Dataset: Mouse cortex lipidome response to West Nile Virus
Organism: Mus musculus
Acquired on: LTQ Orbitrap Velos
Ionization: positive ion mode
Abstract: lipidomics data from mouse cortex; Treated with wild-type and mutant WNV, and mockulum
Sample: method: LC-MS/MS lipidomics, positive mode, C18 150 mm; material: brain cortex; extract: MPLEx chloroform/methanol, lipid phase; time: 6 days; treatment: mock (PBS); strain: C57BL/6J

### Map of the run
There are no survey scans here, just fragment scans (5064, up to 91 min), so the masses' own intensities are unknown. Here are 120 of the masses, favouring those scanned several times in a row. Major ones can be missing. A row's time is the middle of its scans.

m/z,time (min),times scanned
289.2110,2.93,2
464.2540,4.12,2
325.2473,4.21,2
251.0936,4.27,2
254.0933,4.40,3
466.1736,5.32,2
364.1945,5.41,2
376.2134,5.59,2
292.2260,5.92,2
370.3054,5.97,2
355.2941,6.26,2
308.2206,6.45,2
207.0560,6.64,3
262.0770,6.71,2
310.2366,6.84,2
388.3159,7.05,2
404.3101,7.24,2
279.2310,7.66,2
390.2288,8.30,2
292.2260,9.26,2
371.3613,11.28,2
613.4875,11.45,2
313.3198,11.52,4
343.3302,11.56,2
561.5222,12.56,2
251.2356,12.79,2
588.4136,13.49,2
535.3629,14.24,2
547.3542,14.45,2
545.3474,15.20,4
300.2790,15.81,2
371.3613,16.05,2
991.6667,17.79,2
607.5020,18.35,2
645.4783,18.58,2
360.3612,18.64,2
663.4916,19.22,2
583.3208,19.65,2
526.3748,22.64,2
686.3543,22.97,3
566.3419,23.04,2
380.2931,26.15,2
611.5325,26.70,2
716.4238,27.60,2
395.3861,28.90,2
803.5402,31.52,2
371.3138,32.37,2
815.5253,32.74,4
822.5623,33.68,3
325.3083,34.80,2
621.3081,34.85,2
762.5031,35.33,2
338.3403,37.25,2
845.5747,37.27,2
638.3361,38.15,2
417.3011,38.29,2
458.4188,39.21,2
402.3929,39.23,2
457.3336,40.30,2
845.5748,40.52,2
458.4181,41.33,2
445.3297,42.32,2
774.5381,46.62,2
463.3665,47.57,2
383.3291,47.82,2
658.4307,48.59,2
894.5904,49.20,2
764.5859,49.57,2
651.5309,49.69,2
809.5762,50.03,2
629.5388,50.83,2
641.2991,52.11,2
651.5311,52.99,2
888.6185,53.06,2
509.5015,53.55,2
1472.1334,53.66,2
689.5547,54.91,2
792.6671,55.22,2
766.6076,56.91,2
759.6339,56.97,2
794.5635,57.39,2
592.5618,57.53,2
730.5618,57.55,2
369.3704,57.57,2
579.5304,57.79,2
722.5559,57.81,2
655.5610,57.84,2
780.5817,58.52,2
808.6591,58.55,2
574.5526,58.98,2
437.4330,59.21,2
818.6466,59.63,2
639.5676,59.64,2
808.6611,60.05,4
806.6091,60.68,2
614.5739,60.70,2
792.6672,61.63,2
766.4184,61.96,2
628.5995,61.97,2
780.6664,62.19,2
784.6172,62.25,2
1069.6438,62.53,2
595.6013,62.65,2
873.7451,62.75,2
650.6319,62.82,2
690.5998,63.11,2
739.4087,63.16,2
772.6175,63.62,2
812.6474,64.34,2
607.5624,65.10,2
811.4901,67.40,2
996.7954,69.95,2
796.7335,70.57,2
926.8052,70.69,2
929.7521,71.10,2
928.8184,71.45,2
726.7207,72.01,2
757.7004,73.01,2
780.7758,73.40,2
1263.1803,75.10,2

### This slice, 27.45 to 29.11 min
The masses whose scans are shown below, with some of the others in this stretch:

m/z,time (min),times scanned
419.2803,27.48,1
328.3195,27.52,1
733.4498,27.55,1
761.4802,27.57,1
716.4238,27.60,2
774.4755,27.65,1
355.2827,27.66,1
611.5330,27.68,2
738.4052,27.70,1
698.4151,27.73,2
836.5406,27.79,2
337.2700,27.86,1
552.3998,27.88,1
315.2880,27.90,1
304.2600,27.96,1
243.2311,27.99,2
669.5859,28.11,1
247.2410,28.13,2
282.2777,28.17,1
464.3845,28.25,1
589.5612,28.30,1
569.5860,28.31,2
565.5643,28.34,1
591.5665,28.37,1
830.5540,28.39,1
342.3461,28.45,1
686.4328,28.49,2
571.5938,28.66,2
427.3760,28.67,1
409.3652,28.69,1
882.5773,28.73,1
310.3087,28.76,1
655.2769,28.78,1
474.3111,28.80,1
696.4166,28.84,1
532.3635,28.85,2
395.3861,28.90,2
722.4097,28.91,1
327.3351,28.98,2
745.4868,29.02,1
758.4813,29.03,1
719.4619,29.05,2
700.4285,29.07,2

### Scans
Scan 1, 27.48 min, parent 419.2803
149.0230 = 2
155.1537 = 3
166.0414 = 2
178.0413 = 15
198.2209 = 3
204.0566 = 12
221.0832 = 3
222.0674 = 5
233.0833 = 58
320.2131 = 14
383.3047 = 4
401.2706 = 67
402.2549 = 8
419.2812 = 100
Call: Losses from the precursor: NH3 to 402.2549, H2O to 401.2706. Candidate ion formulas, none certain: C25H40ClN2O+, score 0.54; C26H35N4O+, score 0.43. Top candidate: [M+H]+ of C25H39ClN2O. Assuming C25H40ClN2O+: assigned product ions: 402.2549 C25H37ClNO+, 401.2706 C25H38ClN2+, 383.3047 C25H39N2O+, 320.2131 C20H31ClN+, 233.0833 C13H14ClN2+, 222.0674 C12H13ClNO+, 204.0566 C12H11ClN+, 198.2209 C13H28N+, 178.0413 C10H9ClN+. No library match.

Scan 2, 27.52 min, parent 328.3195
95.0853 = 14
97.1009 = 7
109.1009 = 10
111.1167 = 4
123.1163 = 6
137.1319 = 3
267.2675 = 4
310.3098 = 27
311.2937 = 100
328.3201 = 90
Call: Likely NAE 18:0, CCCCCCCCCCCCCCCCCC(=O)NCCO or a close isomer (C20H41NO2, [M+H]+).
Fragment ions:
m/z 95.0853 C7H11+
m/z 97.1009 C7H13+
m/z 109.1009 C8H13+
m/z 111.1167 C8H15+
m/z 123.1163 C9H15+
m/z 267.2675 C18H35O+ (loss of C2H7NO)
m/z 310.3098 C20H40NO+ (loss of H2O)
m/z 311.2937 C20H39O2+ (loss of NH3)
m/z 328.3201 C20H42NO2+ precursor

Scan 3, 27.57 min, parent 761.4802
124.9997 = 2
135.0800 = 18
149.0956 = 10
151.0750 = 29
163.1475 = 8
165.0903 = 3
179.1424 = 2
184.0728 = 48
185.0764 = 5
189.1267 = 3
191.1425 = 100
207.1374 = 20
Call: Small ions: 163.1475 C12H19+, 149.0956 C10H13O+, 135.0800 C9H11O+. No formula scored well. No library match.

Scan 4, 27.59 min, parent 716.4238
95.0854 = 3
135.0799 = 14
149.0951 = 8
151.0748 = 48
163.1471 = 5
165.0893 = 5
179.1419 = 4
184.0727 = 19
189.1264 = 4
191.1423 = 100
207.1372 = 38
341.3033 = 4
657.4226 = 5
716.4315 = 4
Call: Ion formula probably C42H58N3O7+.
Fragment ions:
m/z 135.0799 C9H11O+
m/z 149.0951 C10H13O+
m/z 151.0748 C9H11O2+
m/z 163.1471 C12H19+
m/z 179.1419 C12H19O+
m/z 189.1264 C13H17O+
m/z 191.1423 C13H19O+
m/z 207.1372 C13H19O2+
m/z 341.3033 C21H41O3+
m/z 657.4226 C41H57N2O5+ (loss of CHNO2)
m/z 716.4315 C42H58N3O7+ precursor
Possible structures for C42H57N3O7 [M+H]+ (probability):
Cc1cc(C(C)(C)C)c(O)c(C)c1Cn1c(=O)n(Cc2c(C)cc(C(C)(C)C)c(O)c2C)c(=O)n(Cc2c(C)c(O)c(C(C)(C)C)c(O)c2C)c1=O (in silico): 16%
something else: 84%

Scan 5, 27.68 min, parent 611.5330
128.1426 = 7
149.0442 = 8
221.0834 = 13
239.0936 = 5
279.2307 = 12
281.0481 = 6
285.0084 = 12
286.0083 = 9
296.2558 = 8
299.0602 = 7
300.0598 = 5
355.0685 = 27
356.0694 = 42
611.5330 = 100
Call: Small ions: 149.0442 C5H9O5+, 128.1426 C8H18N+. No formula scored well. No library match.

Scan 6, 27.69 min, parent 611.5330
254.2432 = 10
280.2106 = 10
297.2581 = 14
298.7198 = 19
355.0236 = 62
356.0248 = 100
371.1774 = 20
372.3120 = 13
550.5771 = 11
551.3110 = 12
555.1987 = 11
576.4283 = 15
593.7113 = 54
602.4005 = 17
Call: Likely siloxane background ion. This scan alone may not settle the call.

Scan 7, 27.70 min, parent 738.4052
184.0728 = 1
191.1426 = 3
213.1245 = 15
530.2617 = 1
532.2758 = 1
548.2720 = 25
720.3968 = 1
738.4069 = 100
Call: Candidate ion formulas, none certain: C42H57N3NaO7+, score 0.21. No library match.

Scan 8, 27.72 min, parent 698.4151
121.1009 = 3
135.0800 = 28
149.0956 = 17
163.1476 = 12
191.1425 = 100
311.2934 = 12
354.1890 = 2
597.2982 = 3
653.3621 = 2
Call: Small ions: 163.1476 C12H19+, 149.0956 C10H13O+, 135.0800 C9H11O+. No formula scored well. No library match.

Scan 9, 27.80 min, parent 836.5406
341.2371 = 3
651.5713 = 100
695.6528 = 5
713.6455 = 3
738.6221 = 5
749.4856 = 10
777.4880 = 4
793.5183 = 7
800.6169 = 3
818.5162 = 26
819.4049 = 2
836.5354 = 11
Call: The ion is C46H79NO10P+. This scan alone may not settle the call.
Fragment ions:
m/z 651.5713 C44H75O3+
m/z 836.5354 C46H79NO10P+ precursor

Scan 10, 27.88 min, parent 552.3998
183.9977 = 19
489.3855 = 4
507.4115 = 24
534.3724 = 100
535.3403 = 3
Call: Ion formula probably C28H59NO7P+.

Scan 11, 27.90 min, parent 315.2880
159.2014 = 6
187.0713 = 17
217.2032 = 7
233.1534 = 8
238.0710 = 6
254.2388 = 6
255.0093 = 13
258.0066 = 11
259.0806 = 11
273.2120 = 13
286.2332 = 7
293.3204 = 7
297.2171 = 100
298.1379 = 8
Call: Ion formula probably C19H39O3+. This scan alone may not settle the call. Some main peaks are unassigned, so the spectrum may be mixed.

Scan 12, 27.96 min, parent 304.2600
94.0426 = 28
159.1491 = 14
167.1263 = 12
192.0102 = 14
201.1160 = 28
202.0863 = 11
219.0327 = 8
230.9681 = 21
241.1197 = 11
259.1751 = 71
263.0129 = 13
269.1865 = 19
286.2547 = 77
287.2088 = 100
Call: The ion is C18H35NNaO+. Another ion of the same compound would help confirm this.

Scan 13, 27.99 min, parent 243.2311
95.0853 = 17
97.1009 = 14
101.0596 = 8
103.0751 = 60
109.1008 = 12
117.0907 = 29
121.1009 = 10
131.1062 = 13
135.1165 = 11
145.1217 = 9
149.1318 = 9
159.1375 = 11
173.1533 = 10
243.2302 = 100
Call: Likely formula C15H30O2 ([M+H]+, ion C15H31O2+).
Fragment ions:
m/z 95.0853 C7H11+
m/z 97.1009 C7H13+
m/z 101.0596 C5H9O2+
m/z 103.0751 C5H11O2+
m/z 109.1008 C8H13+
m/z 117.0907 C6H13O2+
m/z 121.1009 C9H13+
m/z 131.1062 C7H15O2+
m/z 145.1217 C8H17O2+ (loss of C7H14)
m/z 159.1375 C9H19O2+ (loss of C6H12)
m/z 173.1533 C10H21O2+ (loss of C5H10)
m/z 243.2302 C15H31O2+ precursor

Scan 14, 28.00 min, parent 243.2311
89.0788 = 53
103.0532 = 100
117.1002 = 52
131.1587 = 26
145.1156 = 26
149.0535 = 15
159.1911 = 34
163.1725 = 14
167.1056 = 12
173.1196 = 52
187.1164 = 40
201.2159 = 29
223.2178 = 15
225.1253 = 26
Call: Ion formula probably C15H31O2+. Some main peaks are unassigned, so the spectrum may be mixed.

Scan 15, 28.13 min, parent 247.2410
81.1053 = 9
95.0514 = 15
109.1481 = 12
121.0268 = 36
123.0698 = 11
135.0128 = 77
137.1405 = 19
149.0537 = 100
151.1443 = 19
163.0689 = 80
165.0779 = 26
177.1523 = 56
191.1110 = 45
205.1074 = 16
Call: The ion is C18H31+. This scan alone may not settle the call. Some main peaks are unassigned, so the spectrum may be mixed.

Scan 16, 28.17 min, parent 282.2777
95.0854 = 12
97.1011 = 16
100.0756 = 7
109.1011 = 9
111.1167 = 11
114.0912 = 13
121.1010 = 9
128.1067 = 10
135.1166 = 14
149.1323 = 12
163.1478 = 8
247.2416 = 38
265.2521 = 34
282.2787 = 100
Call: A weak lead: FA 18:1 amide, C18H35NO, [M+H]+.
Fragment ions:
m/z 95.0854 C7H11+
m/z 97.1011 C7H13+
m/z 100.0756 C5H10NO+
m/z 109.1011 C8H13+
m/z 111.1167 C8H15+
m/z 114.0912 C6H12NO+
m/z 121.1010 C9H13+
m/z 128.1067 C7H14NO+
m/z 135.1166 C10H15+
m/z 149.1323 C11H17+
m/z 247.2416 C18H31+ (loss of H2O + NH3)
m/z 265.2521 C18H33O+ (loss of NH3)
m/z 282.2787 C18H36NO+ precursor

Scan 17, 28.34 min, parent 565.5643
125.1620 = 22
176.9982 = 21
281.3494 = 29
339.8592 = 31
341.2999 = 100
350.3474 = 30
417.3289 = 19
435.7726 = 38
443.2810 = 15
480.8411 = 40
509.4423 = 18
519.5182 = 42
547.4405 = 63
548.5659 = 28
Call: The ion is C36H73N2O2+. This scan alone may not settle the call.

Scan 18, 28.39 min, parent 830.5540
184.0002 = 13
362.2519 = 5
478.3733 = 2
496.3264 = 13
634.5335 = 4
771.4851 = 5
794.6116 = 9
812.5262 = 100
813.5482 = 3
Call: Ion formula probably C44H81NO11P+. This scan alone may not settle the call.

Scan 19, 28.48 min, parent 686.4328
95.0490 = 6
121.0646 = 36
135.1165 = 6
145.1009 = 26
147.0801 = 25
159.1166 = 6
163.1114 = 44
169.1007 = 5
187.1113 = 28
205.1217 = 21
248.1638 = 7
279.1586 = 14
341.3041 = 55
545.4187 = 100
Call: Small ions: 169.1007 C13H13+, 163.1114 C11H15O+, 159.1166 C12H15+, 145.1009 C11H13+, 135.1165 C10H15+, 121.0646 C8H9O+, 95.0490 C6H7O+. No formula scored well. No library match.

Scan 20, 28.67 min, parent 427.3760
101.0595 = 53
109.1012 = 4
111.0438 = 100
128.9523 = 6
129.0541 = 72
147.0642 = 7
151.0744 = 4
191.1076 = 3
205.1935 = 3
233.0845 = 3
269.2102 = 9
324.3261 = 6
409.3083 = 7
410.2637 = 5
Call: Likely formula C26H50O4 ([M+H]+, ion C26H51O4+).
Fragment ions:
m/z 101.0595 C5H9O2+
m/z 109.1012 C8H13+
m/z 111.0438 C6H7O2+
m/z 129.0541 C6H9O3+
m/z 147.0642 C6H11O4+
m/z 151.0744 C9H11O2+
m/z 269.2102 C16H29O3+
Possible structures for C26H50O4 [M+H]+ (probability):
bis(8-methylnonyl) hexanedioate, CC(C)CCCCCCCOC(=O)CCCCC(=O)OCCCCCCCC(C)C: 21%
didecyl hexanedioate, CCCCCCCCCCOC(=O)CCCCC(=O)OCCCCCCCCCC: 8%
bis(5-methyl-2-propan-2-ylhexyl) hexanedioate, CC(C)CCC(COC(=O)CCCCC(=O)OCC(CCC(C)C)C(C)C)C(C)C: 3%
something else: 68%

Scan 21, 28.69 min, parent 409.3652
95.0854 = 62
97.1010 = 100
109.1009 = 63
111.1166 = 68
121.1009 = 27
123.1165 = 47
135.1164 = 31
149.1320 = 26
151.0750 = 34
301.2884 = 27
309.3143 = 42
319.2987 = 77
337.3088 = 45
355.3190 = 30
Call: The ion is C26H49O3+.
Fragment ions:
m/z 95.0854 C7H11+
m/z 97.1010 C7H13+
m/z 109.1009 C8H13+
m/z 111.1166 C8H15+
m/z 121.1009 C9H13+
m/z 123.1165 C9H15+
m/z 135.1164 C10H15+
m/z 149.1320 C11H17+
m/z 151.0750 C9H11O2+
m/z 309.3143 C21H41O+
m/z 319.2987 C22H39O+ (loss of C4H10O2)
m/z 337.3088 C22H41O2+ (loss of C4H8O)
m/z 355.3190 C22H43O3+ (loss of C4H6)

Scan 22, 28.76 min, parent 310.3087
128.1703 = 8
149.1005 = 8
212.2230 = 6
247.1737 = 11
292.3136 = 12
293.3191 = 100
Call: Ion formula probably C20H40NO+. This scan alone may not settle the call.

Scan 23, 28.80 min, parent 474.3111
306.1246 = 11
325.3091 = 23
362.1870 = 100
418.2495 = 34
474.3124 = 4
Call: Ion formula probably C28H45NO3P+. This scan alone may not settle the call.
Fragment ions:
m/z 306.1246 C16H21NO3P+
m/z 362.1870 C20H29NO3P+
m/z 418.2495 C24H37NO3P+ (loss of C4H8)
m/z 474.3124 C28H45NO3P+ precursor
Possible structures for C28H44NO3P [M+H]+ (probability):
CC(C)(C)c1ccc(OP(N)(=O)Oc2ccc(C(C)(C)C)cc2C(C)(C)C)c(C(C)(C)C)c1 (in silico): 11%
something else: 89%

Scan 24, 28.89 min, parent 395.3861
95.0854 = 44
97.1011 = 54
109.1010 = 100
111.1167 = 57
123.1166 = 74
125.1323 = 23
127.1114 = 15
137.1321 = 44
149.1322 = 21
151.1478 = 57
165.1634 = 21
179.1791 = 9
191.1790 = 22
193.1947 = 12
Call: Likely formula C26H50O2 ([M+H]+, ion C26H51O2+).
Fragment ions:
m/z 95.0854 C7H11+
m/z 97.1011 C7H13+
m/z 109.1010 C8H13+
m/z 111.1167 C8H15+
m/z 123.1166 C9H15+
m/z 125.1323 C9H17+
m/z 127.1114 C8H15O+
m/z 137.1321 C10H17+
m/z 149.1322 C11H17+
m/z 151.1478 C11H19+
m/z 165.1634 C12H21+
m/z 179.1791 C13H23+
m/z 191.1790 C14H23+
m/z 193.1947 C14H25+

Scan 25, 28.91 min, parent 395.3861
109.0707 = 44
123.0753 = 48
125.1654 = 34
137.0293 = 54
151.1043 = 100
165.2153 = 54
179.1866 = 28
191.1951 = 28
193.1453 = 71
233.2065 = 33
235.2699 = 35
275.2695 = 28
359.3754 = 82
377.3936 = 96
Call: The ion is C26H51O2+. This scan alone may not settle the call. Some main peaks are unassigned, so the spectrum may be mixed.

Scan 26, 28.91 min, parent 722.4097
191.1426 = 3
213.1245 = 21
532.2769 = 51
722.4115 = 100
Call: Tentatively Antioxidant TH-1790, Cc1cc(C(C)(C)C)c(O)c(C)c1Cn1c(=O)n(Cc2c(C)cc(C(C)(C)C)c(O)c2C)c(=O)n(Cc2c(C)cc(C(C)(C)C)c(O)c2C)c1=O (C42H57N3O6, [M+Na]+).
Fragment ions:
m/z 191.1426 C13H19O+
m/z 213.1245 C13H18NaO+
m/z 722.4115 C42H57N3NaO6+ precursor
Possible structures for C42H57N3O6 [M+Na]+ (probability):
Antioxidant TH-1790, Cc1cc(C(C)(C)C)c(O)c(C)c1Cn1c(=O)n(Cc2c(C)cc(C(C)(C)C)c(O)c2C)c(=O)n(Cc2c(C)cc(C(C)(C)C)c(O)c2C)c1=O: 57%
CCc1cc(Cn2c(=O)n(Cc3cc(CC)c(O)c(C(C)(C)C)c3)c(=O)n(Cc3cc(CC)c(O)c(C(C)(C)C)c3)c2=O)cc(C(C)(C)C)c1O: 4%
CC(C)c1cc(Cn2c(=O)n(Cc3cc(C(C)C)c(O)c(C(C)C)c3)c(=O)n(Cc3cc(C(C)C)c(O)c(C(C)C)c3)c2=O)cc(C(C)C)c1O: 4%
something else: 35%

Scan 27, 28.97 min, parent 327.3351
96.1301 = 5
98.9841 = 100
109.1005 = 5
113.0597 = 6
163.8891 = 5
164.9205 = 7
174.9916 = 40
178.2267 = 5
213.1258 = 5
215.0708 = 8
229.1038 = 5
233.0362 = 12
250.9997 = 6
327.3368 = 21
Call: Ion formula probably C20H43N2O+. The call may need more than this one scan.

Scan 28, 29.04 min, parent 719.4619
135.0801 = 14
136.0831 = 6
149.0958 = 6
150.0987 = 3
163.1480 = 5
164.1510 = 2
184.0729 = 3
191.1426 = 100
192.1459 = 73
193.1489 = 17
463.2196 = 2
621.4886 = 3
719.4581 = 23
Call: Small ions: 149.0958 C10H13O+, 135.0801 C9H11O+. No formula scored well. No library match.

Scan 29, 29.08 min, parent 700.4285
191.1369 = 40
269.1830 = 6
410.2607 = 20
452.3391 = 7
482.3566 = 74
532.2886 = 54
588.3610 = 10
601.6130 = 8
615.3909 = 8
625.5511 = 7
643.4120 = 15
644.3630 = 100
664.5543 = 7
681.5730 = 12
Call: Ion formula probably C42H58N3O6+. Another ion of the same compound would help confirm this.

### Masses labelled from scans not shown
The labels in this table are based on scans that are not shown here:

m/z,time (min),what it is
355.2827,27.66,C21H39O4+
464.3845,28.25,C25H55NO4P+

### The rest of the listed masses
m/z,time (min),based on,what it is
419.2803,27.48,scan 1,no label
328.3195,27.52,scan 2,"likely NAE 18:0 or an isomer, C20H41NO2 [M+H]+"
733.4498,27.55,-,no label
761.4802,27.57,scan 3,no label
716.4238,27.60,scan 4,tentatively C42H58N3O7+
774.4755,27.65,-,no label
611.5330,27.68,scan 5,no label
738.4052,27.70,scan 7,no label
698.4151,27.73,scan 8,no label
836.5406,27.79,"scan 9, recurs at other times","probably C46H79NO10P+ (perhaps background, or a peak's tail)"
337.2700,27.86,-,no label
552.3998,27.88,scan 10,tentatively C28H59NO7P+
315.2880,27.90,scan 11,tentatively C19H39O3+ (the spectrum may be mixed)
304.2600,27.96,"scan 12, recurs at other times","probably C18H35NNaO+ (perhaps background, or a peak's tail)"
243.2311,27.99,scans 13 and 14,probably C15H30O2 [M+H]+
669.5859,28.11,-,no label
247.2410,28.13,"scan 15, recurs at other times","probably C18H31+ (the spectrum may be mixed) (perhaps background, or a peak's tail)"
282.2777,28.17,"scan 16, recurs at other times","tentatively FA 18:1 amide, C18H35NO [M+H]+, usually a lab contaminant (perhaps background, or a peak's tail)"
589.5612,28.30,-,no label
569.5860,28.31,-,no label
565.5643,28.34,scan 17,probably C36H73N2O2+
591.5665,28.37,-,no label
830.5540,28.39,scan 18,tentatively C44H81NO11P+
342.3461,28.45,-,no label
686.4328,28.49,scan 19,no label
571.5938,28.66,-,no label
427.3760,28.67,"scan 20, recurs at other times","probably C26H50O4 [M+H]+ (perhaps background, or a peak's tail)"
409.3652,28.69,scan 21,C26H49O3+
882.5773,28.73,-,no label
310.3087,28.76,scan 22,tentatively C20H40NO+
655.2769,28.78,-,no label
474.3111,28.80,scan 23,tentatively C28H45NO3P+
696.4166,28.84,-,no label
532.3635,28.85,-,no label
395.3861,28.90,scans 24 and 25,probably C26H50O2 [M+H]+
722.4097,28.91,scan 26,"tentatively Antioxidant TH-1790, C42H57N3O6 [M+Na]+, usually a lab contaminant"
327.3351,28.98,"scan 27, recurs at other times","tentatively C20H43N2O+ (perhaps background, or a peak's tail)"
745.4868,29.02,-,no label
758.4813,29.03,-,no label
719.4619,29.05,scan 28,no label
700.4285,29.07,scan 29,tentatively C42H58N3O6+